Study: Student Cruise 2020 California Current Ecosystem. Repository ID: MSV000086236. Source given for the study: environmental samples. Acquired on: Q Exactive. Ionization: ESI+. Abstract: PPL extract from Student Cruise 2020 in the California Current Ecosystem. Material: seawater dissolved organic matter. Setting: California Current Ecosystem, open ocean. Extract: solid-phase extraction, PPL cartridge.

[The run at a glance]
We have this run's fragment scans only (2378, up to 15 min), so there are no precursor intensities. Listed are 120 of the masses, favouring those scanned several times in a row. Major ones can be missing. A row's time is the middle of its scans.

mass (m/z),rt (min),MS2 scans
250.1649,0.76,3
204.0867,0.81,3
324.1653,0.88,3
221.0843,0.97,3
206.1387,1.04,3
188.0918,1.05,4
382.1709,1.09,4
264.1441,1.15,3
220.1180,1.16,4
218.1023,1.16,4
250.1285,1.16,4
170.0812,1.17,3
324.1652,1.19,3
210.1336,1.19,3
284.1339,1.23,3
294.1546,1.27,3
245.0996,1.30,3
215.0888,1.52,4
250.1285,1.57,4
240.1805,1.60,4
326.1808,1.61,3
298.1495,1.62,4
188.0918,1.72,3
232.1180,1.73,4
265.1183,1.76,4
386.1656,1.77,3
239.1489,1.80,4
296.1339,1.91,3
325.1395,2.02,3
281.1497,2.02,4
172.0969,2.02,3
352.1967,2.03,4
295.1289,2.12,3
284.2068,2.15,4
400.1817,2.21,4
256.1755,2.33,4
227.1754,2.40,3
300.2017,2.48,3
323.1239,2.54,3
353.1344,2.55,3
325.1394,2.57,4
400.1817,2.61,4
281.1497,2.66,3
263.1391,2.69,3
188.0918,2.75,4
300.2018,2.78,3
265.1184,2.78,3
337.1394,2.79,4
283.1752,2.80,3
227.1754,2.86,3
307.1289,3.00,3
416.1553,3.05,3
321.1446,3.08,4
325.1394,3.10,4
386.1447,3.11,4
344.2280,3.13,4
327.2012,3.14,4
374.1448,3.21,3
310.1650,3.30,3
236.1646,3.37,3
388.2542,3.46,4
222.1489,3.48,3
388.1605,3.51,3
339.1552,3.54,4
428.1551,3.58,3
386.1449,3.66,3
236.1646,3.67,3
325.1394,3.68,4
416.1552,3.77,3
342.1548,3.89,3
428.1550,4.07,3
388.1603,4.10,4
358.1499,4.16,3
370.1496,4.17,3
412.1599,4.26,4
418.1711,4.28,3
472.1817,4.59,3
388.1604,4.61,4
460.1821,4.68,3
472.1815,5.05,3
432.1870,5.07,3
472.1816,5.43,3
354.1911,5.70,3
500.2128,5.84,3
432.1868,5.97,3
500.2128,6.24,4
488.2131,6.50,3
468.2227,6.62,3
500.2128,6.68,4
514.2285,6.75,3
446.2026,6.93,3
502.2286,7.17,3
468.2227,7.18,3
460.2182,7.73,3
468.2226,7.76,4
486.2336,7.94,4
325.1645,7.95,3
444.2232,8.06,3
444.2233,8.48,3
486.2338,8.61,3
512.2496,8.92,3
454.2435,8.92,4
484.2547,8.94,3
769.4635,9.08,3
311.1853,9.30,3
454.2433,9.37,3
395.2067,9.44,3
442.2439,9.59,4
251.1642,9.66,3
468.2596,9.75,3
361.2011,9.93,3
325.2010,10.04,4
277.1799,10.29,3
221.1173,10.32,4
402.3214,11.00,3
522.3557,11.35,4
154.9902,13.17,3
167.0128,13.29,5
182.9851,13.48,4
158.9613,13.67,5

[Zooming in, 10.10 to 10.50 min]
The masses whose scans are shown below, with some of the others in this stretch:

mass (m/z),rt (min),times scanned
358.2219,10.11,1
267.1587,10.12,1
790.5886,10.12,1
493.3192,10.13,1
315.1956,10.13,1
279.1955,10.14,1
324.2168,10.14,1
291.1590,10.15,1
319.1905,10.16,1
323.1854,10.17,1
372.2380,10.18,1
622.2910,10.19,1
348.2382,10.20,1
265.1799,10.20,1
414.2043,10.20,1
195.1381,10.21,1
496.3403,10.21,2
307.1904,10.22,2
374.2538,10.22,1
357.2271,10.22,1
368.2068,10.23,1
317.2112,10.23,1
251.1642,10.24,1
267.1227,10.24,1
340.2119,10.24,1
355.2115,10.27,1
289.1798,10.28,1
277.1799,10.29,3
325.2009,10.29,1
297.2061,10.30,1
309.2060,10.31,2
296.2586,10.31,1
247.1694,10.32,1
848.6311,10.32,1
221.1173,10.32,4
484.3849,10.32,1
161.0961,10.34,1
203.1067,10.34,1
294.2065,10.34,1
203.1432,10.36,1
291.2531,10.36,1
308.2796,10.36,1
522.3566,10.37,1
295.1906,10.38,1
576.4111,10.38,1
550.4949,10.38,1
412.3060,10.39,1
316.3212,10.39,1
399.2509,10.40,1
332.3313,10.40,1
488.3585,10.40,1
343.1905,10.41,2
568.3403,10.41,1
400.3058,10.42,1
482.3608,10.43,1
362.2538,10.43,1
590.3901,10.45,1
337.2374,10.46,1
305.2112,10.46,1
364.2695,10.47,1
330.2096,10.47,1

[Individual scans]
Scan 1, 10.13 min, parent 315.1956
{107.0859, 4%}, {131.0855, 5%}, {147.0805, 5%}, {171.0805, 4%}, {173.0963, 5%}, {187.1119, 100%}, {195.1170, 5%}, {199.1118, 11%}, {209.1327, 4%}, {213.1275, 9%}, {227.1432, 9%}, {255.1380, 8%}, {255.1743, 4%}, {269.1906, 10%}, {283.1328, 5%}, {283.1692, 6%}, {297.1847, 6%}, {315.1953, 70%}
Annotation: [M+H]+ of C20H26O3. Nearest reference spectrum 1,4a-dimethyl-9-oxo-7-propan-2-yl-3,4,10,10a-tetrahydro-2H-phenanthrene-1-carboxylic acid, CC(C)c1ccc2c(c1)C(=O)CC1C(C)(C(=O)O)CCCC21C; the fit is partial, so an isomer is as likely.
Peak assignments: 315.1953 = C20H27O3+ precursor; 269.1906 = C19H25O+ (loss of CH2O2); 227.1432 = C16H19O+ (loss of C4H8O2); 213.1275 = C15H17O+; 209.1327 = C16H17+; 199.1118 = C14H15O+; 187.1119 = C13H15O+; 173.0963 = C12H13O+; 171.0805 = C12H11O+; 147.0805 = C10H11O+; 131.0855 = C10H11+; 107.0859 = C8H11+

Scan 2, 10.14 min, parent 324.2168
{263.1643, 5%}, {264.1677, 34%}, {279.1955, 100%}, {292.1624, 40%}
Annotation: The ion is C18H30NO4+.
Peak assignments: 279.1955 = C17H27O3+ (loss of CH3NO); 263.1643 = C16H23O3+ (loss of C2H7NO)

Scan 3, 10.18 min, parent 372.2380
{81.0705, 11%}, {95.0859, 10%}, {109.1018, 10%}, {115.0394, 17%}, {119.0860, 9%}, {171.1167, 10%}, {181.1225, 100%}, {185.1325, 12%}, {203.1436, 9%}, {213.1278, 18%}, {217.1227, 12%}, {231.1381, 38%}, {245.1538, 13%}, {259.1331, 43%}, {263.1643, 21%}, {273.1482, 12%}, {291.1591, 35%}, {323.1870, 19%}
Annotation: Ion C19H34NO6+, likely [M+NH4]+ of C19H30O6; structure open.
Peak assignments: 323.1870 = C18H27O5+; 291.1591 = C17H23O4+; 263.1643 = C16H23O3+; 259.1331 = C16H19O3+; 245.1538 = C16H21O2+; 203.1436 = C14H19O+; 185.1325 = C14H17+; 181.1225 = C11H17O2+; 171.1167 = C13H15+; 119.0860 = C9H11+; 115.0394 = C5H7O3+; 109.1018 = C8H13+; 95.0859 = C7H11+; 81.0705 = C6H9+

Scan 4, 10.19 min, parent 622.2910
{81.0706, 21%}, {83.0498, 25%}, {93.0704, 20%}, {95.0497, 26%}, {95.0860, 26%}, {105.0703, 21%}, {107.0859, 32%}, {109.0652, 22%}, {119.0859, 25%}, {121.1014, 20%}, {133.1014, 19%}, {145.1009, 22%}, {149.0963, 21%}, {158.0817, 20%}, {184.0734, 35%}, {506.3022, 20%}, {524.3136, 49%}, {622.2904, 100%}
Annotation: By mass alone: 158.0817 C7H12NO3+, 149.0963 C10H13O+, 133.1014 C10H13+, 121.1014 C9H13+, 119.0859 C9H11+, 109.0652 C7H9O+, 107.0859 C8H11+, 105.0703 C8H9+, 95.0860 C7H11+, 95.0497 C6H7O+, 93.0704 C7H9+, 83.0498 C5H7O+.

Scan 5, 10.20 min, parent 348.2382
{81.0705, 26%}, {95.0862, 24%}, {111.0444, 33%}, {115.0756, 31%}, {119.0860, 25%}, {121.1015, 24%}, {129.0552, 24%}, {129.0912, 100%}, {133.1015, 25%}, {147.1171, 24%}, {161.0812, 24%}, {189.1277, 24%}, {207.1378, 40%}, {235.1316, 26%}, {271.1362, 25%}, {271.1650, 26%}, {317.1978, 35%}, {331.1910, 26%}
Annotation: Ion C17H34NO6+, likely [M+NH4]+ of C17H30O6; structure open. This scan alone may not settle the call.
Peak assignments: 189.1277 = C13H17O+; 161.0812 = C7H13O4+; 147.1171 = C11H15+; 133.1015 = C10H13+; 129.0912 = C7H13O2+; 129.0552 = C6H9O3+; 121.1015 = C9H13+; 119.0860 = C9H11+; 115.0756 = C6H11O2+; 111.0444 = C6H7O2+; 95.0862 = C7H11+; 81.0705 = C6H9+

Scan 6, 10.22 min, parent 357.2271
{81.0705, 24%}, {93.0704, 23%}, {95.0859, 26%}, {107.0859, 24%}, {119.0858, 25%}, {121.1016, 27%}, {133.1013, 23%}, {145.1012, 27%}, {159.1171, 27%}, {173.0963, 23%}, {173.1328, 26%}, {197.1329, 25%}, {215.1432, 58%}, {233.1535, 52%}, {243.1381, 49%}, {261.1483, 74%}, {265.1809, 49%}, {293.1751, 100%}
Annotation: Tentative composition C19H33O6+.
Peak assignments: 293.1751 = C17H25O4+; 265.1809 = C16H25O3+ (loss of C3H8O3); 261.1483 = C16H21O3+; 243.1381 = C16H19O2+; 173.1328 = C13H17+; 173.0963 = C12H13O+; 159.1171 = C12H15+; 145.1012 = C11H13+; 133.1013 = C10H13+; 121.1016 = C9H13+; 119.0858 = C9H11+; 107.0859 = C8H11+; 95.0859 = C7H11+; 93.0704 = C7H9+; 81.0705 = C6H9+

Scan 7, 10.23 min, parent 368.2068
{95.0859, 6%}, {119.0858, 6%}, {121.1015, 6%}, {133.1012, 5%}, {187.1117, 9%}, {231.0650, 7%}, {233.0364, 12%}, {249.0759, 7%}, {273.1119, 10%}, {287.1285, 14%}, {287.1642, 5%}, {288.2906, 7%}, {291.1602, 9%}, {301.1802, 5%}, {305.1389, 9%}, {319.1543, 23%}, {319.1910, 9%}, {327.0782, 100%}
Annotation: Tentative composition C19H30NO6+. Much of the strong signal is not assigned to this ion.

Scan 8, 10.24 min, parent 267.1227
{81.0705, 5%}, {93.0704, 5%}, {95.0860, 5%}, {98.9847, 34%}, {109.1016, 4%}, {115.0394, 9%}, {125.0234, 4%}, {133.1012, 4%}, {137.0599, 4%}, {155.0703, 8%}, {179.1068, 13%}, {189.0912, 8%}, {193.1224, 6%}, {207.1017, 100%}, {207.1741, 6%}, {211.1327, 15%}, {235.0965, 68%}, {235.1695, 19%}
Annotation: Ion C14H19O5+, likely [M+H]+ of C14H18O5; structure open.
Peak assignments: 235.0965 = C13H15O4+ (loss of CH4O); 211.1327 = C12H19O3+ (loss of C2O2); 207.1017 = C12H15O3+ (loss of C2H4O2); 193.1224 = C12H17O2+ (loss of C2H2O3); 189.0912 = C12H13O2+ (loss of C2H6O3); 179.1068 = C11H15O2+ (loss of C3H4O3); 155.0703 = C8H11O3+; 137.0599 = C8H9O2+; 133.1012 = C10H13+; 125.0234 = C6H5O3+; 115.0394 = C5H7O3+; 109.1016 = C8H13+; 95.0860 = C7H11+; 93.0704 = C7H9+; 81.0705 = C6H9+

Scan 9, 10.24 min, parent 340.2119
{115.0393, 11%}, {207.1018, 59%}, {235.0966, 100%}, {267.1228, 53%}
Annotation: Tentative composition C18H30NO5+.
Peak assignments: 267.1228 = C14H19O5+ (loss of C4H11N); 207.1018 = C12H15O3+; 115.0393 = C5H7O3+

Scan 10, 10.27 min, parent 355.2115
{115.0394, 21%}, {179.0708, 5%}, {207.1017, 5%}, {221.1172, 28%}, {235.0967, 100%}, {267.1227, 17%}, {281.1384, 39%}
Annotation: Tentative composition C19H31O6+. This scan alone may not settle the call.
Peak assignments: 281.1384 = C15H21O5+ (loss of C4H10O); 267.1227 = C14H19O5+ (loss of C5H12O); 221.1172 = C13H17O3+; 207.1017 = C12H15O3+; 179.0708 = C10H11O3+; 115.0394 = C5H7O3+

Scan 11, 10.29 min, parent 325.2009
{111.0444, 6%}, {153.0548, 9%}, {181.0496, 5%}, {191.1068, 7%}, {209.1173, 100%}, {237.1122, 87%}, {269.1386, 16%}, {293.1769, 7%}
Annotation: Ion C18H29O5+, likely [M+H]+ of C18H28O5; structure open.
Peak assignments: 269.1386 = C14H21O5+ (loss of C4H8); 237.1122 = C13H17O4+ (loss of C5H12O); 209.1173 = C12H17O3+; 191.1068 = C12H15O2+; 181.0496 = C9H9O4+; 153.0548 = C8H9O3+; 111.0444 = C6H7O2+

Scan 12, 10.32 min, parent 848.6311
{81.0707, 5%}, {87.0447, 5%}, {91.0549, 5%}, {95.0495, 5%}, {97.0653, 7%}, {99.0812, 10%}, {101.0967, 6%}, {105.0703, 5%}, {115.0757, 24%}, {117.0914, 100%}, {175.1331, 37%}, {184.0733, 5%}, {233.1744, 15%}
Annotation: Likely CC(O)COC(C)COC(C)COC(C)COC(C)COC(C)COC(C)COC(C)COC(C)COC(C)COC(C)COC(C)COC(C)COC(C)CO (C42H86O15, [M+NH4]+). Likely class: Organooxygen compounds.
Ranked candidates for C42H86O15 [M+NH4]+: CC(O)COC(C)COC(C)COC(C)COC(C)COC(C)COC(C)COC(C)COC(C)COC(C)COC(C)COC(C)COC(C)COC(C)CO: 76%; something else: 24%
Peak assignments: 233.1744 = C12H25O4+; 175.1331 = C9H19O3+; 117.0914 = C6H13O2+; 115.0757 = C6H11O2+; 105.0703 = C8H9+; 101.0967 = C6H13O+; 99.0812 = C6H11O+; 97.0653 = C6H9O+; 95.0495 = C6H7O+; 91.0549 = C7H7+; 87.0447 = C4H7O2+; 81.0707 = C6H9+

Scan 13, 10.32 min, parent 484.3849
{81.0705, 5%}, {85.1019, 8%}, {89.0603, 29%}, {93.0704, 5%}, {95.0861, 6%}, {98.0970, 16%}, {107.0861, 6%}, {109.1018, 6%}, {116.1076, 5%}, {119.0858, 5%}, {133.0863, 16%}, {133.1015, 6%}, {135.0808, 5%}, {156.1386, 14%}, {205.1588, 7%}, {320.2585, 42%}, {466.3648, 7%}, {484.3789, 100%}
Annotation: By mass alone: 156.1386 C9H18NO+, 135.0808 C9H11O+, 133.1015 C10H13+, 133.0863 C6H13O3+, 119.0858 C9H11+, 116.1076 C6H14NO+, 109.1018 C8H13+, 107.0861 C8H11+, 98.0970 C6H12N+, 95.0861 C7H11+, 93.0704 C7H9+, 89.0603 C4H9O2+, 81.0705 C6H9+. Possible markers: 133.0863 (polyethylene glycol unit), 89.0603 (polyethylene glycol unit).

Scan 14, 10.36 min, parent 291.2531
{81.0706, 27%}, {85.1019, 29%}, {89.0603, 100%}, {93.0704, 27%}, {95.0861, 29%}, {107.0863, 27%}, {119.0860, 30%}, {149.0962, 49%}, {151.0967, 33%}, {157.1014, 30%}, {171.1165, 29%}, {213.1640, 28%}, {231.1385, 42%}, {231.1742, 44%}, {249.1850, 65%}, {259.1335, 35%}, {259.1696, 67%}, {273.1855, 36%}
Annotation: Tentatively 2-[2-(2-decoxyethoxy)ethoxy]ethanol, CCCCCCCCCCOCCOCCOCCO or a related isomer (C16H34O4, [M+H]+).

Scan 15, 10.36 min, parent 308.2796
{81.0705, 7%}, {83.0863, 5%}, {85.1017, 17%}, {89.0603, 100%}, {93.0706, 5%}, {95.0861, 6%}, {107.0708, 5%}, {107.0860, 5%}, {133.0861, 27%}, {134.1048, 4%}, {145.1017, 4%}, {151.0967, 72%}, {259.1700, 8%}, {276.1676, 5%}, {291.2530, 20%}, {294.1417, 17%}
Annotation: Appears at about the same time as scan 14, and together they fit one molecule, C16H34O4, as [M+H]+ there and [M+NH4]+ here. Tentatively 2-[2-(2-decoxyethoxy)ethoxy]ethanol, CCCCCCCCCCOCCOCCOCCO or a related isomer (C16H34O4, [M+NH4]+).
Peak assignments: 291.2530 = C16H35O4+ (loss of NH3); 151.0967 = C6H15O4+; 107.0860 = C8H11+; 107.0708 = C4H11O3+; 95.0861 = C7H11+; 93.0706 = C7H9+; 85.1017 = C6H13+; 83.0863 = C6H11+; 81.0705 = C6H9+

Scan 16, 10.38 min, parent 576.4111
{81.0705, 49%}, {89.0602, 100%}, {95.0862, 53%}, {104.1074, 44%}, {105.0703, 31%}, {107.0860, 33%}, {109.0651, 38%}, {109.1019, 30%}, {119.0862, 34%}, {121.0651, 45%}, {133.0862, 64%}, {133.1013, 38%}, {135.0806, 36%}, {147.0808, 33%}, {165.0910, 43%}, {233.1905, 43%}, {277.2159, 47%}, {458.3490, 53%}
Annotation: Formula candidates: C30H58NO9+ 0.72. If C30H58NO9+: peaks explained: 458.3490 C25H48NO6+, 277.2159 C18H29O2+, 233.1905 C16H25O+, 165.0910 C10H13O2+, 147.0808 C10H11O+, 135.0806 C9H11O+, 133.1013 C10H13+, 133.0862 C6H13O3+, 121.0651 C8H9O+, 119.0862 C9H11+, 109.1019 C8H13+, 109.0651 C7H9O+, 107.0860 C8H11+, 105.0703 C8H9+, 95.0862 C7H11+, 89.0602 C4H9O2+, 81.0705 C6H9+.

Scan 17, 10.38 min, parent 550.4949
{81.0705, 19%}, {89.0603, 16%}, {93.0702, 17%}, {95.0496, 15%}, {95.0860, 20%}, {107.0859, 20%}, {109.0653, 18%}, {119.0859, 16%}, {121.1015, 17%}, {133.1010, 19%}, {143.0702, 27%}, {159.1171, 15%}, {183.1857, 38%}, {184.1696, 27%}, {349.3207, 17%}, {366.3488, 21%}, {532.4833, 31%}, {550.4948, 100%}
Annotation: By mass alone: 159.1171 C12H15+, 143.0702 C7H11O3+, 133.1010 C10H13+, 121.1015 C9H13+, 119.0859 C9H11+, 109.0653 C7H9O+, 107.0859 C8H11+, 95.0860 C7H11+, 95.0496 C6H7O+, 93.0702 C7H9+, 89.0603 C4H9O2+, 81.0705 C6H9+. Possible markers: 89.0603 (polyethylene glycol unit).

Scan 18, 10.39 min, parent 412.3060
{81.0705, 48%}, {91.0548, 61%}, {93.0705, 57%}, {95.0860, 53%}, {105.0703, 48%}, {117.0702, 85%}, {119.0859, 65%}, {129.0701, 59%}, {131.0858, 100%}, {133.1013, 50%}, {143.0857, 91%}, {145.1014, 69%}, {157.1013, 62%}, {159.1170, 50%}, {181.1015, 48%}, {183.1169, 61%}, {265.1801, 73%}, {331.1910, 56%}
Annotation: Ion C23H42NO5+, likely [M+NH4]+ of C23H38O5; structure open.
Peak assignments: 265.1801 = C16H25O3+; 183.1169 = C14H15+; 181.1015 = C14H13+; 159.1170 = C12H15+; 157.1013 = C12H13+; 145.1014 = C11H13+; 143.0857 = C11H11+; 133.1013 = C10H13+; 131.0858 = C10H11+; 129.0701 = C10H9+; 119.0859 = C9H11+; 117.0702 = C9H9+; 105.0703 = C8H9+; 95.0860 = C7H11+; 93.0705 = C7H9+; 91.0548 = C7H7+; 81.0705 = C6H9+

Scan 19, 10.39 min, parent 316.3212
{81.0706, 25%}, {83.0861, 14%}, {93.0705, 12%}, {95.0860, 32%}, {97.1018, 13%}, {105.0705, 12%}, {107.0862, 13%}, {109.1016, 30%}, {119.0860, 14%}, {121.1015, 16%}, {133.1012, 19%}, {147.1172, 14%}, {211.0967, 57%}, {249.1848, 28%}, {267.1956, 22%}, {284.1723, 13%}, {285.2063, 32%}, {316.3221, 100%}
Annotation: Tentative composition C19H42NO2+. The call may need more than this one scan.

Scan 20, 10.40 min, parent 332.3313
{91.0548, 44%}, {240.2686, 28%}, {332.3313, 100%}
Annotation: The ion is C23H42N+.
Peak assignments: 332.3313 = C23H42N+ precursor; 240.2686 = C16H34N+ (loss of C7H8); 91.0548 = C7H7+

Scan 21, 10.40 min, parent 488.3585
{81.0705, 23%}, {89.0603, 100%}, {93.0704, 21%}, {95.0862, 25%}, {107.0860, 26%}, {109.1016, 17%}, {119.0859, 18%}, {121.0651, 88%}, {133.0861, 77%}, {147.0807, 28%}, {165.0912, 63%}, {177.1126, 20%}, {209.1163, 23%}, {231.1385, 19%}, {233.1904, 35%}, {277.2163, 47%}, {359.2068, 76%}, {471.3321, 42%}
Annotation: The ion is C26H50NO7+. Likely class: Benzene and substituted derivatives.
Peak assignments: 471.3321 = C26H47O7+ (loss of NH3); 359.2068 = C18H31O7+; 233.1904 = C16H25O+; 231.1385 = C15H19O2+; 165.0912 = C10H13O2+; 147.0807 = C10H11O+; 121.0651 = C8H9O+; 119.0859 = C9H11+; 109.1016 = C8H13+; 107.0860 = C8H11+; 95.0862 = C7H11+; 93.0704 = C7H9+; 81.0705 = C6H9+

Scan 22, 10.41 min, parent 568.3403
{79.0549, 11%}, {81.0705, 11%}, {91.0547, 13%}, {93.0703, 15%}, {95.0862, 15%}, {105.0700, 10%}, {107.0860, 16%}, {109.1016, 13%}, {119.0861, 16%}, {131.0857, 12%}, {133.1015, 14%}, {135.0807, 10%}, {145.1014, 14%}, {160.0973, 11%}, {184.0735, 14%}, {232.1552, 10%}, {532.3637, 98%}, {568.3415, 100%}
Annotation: Losses from the precursor: HCl to 532.3637. By mass alone: 160.0973 C7H14NO3+, 145.1014 C11H13+, 135.0807 C9H11O+, 133.1015 C10H13+, 131.0857 C10H11+, 119.0861 C9H11+, 109.1016 C8H13+, 107.0860 C8H11+, 105.0700 C8H9+, 95.0862 C7H11+, 93.0703 C7H9+, 91.0547 C7H7+, 81.0705 C6H9+, 79.0549 C6H7+.

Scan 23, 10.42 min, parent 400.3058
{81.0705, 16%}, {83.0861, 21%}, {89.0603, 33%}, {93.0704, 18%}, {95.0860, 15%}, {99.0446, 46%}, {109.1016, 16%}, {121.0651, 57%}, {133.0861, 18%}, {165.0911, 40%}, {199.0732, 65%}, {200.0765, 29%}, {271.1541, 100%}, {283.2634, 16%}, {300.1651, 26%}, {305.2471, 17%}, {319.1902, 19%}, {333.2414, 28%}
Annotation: Ion C22H42NO5+, likely [M+NH4]+ of C22H38O5; structure open.
Ranked candidates for C22H38O5 [M+NH4]+: Triton X-45(n=4), CC(C)(C)CC(C)(C)c1ccc(OCCOCCOCCOCCO)cc1: 33%; something else: 67%
Peak assignments: 283.2634 = C18H35O2+; 271.1541 = C14H23O5+; 165.0911 = C10H13O2+; 121.0651 = C8H9O+; 109.1016 = C8H13+; 99.0446 = C5H7O2+; 95.0860 = C7H11+; 93.0704 = C7H9+; 83.0861 = C6H11+; 81.0705 = C6H9+

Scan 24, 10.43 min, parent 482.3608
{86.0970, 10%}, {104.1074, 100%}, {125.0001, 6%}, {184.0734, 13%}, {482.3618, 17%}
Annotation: Probably LPC O-16:0, C24H52NO6P, as [M+H]+.
Peak assignments: 482.3618 = C24H53NO6P+ precursor; 184.0734 = C5H15NO4P+; 125.0001 = C2H6O4P+; 104.1074 = C5H14NO+; 86.0970 = C5H12N+

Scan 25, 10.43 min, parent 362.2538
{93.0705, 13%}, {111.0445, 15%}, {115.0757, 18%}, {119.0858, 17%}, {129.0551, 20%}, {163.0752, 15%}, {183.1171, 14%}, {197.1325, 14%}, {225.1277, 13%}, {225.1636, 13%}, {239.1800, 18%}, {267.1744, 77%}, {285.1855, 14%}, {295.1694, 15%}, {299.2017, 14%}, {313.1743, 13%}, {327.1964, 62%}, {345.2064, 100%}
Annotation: Ion C18H36NO6+, likely [M+NH4]+ of C18H32O6; structure open. Much of the strong signal is not assigned to this ion.

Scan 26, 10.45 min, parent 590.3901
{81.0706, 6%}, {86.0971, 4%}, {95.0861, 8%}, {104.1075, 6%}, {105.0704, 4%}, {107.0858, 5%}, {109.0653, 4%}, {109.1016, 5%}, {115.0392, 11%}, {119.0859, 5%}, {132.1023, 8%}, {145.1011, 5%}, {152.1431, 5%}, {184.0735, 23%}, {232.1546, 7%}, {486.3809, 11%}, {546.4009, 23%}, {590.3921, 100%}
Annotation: Losses from the precursor: CO2 to 546.4009. By mass alone: 145.1011 C11H13+, 132.1023 C6H14NO2+, 119.0859 C9H11+, 115.0392 C5H7O3+, 109.1016 C8H13+, 109.0653 C7H9O+, 107.0858 C8H11+, 105.0704 C8H9+, 104.1075 C5H14NO+, 95.0861 C7H11+, 86.0971 C5H12N+. Possible markers: 104.1075 (choline).

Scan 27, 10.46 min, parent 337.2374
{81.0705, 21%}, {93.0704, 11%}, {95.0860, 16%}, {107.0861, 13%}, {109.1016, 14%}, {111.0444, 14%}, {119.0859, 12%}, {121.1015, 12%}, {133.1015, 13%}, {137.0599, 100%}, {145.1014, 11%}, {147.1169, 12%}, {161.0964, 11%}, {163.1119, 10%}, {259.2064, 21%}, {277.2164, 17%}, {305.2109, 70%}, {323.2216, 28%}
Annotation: Ion C20H33O4+, likely [M+H]+ of C20H32O4; structure open.
Peak assignments: 323.2216 = C19H31O4+ (loss of CH2); 305.2109 = C19H29O3+ (loss of CH4O); 277.2164 = C18H29O2+ (loss of C2H4O2); 259.2064 = C18H27O+ (loss of C2H6O3); 163.1119 = C11H15O+; 161.0964 = C11H13O+; 147.1169 = C11H15+; 145.1014 = C11H13+; 137.0599 = C8H9O2+; 133.1015 = C10H13+; 121.1015 = C9H13+; 119.0859 = C9H11+; 111.0444 = C6H7O2+; 109.1016 = C8H13+; 107.0861 = C8H11+; 95.0860 = C7H11+; 93.0704 = C7H9+; 81.0705 = C6H9+

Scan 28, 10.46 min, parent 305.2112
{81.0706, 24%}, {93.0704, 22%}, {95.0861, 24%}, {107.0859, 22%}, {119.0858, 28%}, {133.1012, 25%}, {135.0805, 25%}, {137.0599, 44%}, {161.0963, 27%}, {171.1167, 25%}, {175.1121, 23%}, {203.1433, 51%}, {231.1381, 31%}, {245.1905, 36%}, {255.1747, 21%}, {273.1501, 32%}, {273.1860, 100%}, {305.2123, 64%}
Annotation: The ion is C19H29O3+.
Peak assignments: 305.2123 = C19H29O3+ precursor; 273.1860 = C18H25O2+ (loss of CH4O); 255.1747 = C18H23O+; 245.1905 = C17H25O+ (loss of C2H4O2); 231.1381 = C15H19O2+ (loss of C4H10O); 203.1433 = C14H19O+; 175.1121 = C12H15O+; 171.1167 = C13H15+; 161.0963 = C11H13O+; 137.0599 = C8H9O2+; 135.0805 = C9H11O+; 133.1012 = C10H13+; 119.0858 = C9H11+; 107.0859 = C8H11+; 95.0861 = C7H11+; 93.0704 = C7H9+; 81.0706 = C6H9+

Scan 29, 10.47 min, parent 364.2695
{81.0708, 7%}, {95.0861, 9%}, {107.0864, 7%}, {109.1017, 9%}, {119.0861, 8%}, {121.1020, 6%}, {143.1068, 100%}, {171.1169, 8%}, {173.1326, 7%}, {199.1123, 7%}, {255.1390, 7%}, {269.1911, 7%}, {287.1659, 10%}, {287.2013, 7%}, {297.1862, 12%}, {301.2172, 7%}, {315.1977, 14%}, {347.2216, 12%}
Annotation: Ion C18H38NO6+, likely [M+NH4]+ of C18H34O6; structure open.
Peak assignments: 199.1123 = C14H15O+; 173.1326 = C13H17+; 171.1169 = C13H15+; 143.1068 = C8H15O2+; 121.1020 = C9H13+; 119.0861 = C9H11+; 109.1017 = C8H13+; 107.0864 = C8H11+; 95.0861 = C7H11+; 81.0708 = C6H9+

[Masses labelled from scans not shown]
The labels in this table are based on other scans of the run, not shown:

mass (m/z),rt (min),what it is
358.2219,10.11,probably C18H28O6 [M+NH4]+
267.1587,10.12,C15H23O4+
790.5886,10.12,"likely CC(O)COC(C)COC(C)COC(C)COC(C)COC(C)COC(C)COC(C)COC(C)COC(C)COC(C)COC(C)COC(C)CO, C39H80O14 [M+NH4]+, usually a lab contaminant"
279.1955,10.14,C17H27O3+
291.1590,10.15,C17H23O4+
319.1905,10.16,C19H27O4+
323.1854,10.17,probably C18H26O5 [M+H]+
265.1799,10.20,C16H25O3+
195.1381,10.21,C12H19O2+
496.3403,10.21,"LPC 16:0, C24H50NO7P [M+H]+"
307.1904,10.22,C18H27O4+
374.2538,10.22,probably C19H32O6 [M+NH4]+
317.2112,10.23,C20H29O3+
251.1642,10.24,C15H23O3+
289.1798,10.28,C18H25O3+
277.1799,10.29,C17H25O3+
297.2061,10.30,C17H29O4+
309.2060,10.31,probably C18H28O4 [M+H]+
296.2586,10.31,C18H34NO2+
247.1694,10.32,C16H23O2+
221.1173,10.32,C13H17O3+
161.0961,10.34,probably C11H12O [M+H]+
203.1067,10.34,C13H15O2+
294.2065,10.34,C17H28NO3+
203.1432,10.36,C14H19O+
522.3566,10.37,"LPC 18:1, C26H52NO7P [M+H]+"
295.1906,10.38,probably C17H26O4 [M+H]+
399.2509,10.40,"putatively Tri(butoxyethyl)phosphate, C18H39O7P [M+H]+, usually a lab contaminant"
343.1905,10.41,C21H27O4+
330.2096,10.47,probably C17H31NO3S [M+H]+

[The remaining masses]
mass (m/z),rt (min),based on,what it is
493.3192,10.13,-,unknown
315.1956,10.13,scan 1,"tentatively 1,4a-dimethyl-9-oxo-7-propan-2-yl-3,4,10,10a-tetrahydro-2H-phenanthrene-1-carboxylic acid or an isomer, C20H26O3 [M+H]+"
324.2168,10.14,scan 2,C18H30NO4+
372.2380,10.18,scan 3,probably C19H30O6 [M+NH4]+
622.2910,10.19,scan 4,unknown
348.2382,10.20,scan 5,probably C17H30O6 [M+NH4]+
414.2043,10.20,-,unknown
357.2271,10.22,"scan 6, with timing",probably [M+H]+ of the molecule that gives 374.2538 (C19H32O6)
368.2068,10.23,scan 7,tentatively C19H30NO6+ (the spectrum may be mixed)
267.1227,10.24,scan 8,probably C14H18O5 [M+H]+
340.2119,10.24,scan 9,tentatively C18H30NO5+
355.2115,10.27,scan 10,tentatively C19H31O6+
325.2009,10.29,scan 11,probably C18H28O5 [M+H]+
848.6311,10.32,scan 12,"likely CC(O)COC(C)COC(C)COC(C)COC(C)COC(C)COC(C)COC(C)COC(C)COC(C)COC(C)COC(C)COC(C)COC(C)CO, C42H86O15 [M+NH4]+, usually a lab contaminant"
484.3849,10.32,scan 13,unknown
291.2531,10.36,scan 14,"tentatively 2-[2-(2-decoxyethoxy)ethoxy]ethanol or an isomer, C16H34O4 [M+H]+, usually a lab contaminant"
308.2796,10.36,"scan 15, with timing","probably [M+NH4]+ of the molecule that gives 291.2531 (tentatively 2-[2-(2-decoxyethoxy)ethoxy]ethanol or an isomer), usually a lab contaminant"
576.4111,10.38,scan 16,unknown
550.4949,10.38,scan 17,unknown
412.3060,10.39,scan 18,probably C23H38O5 [M+NH4]+
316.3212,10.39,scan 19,tentatively C19H42NO2+
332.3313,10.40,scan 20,C23H42N+
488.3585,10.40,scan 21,C26H50NO7+
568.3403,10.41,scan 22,unknown
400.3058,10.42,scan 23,probably C22H38O5 [M+NH4]+
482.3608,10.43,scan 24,"likely LPC O-16:0, C24H52NO6P [M+H]+"
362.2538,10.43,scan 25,probably C18H32O6 [M+NH4]+ (the spectrum may be mixed)
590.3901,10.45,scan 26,unknown
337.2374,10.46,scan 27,probably C20H32O4 [M+H]+
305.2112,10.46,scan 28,C19H29O3+
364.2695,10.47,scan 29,probably C18H34O6 [M+NH4]+

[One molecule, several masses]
- At 10.22 min, 2 masses probably come from one molecule, C19H32O6: 374.2538 [M+NH4]+ and 357.2271 [M+H]+.
- At 10.36 min, 2 masses probably come from one molecule, tentatively 2-[2-(2-decoxyethoxy)ethoxy]ethanol or an isomer (C16H34O4), usually a lab contaminant: 291.2531 [M+H]+ and 308.2796 [M+NH4]+.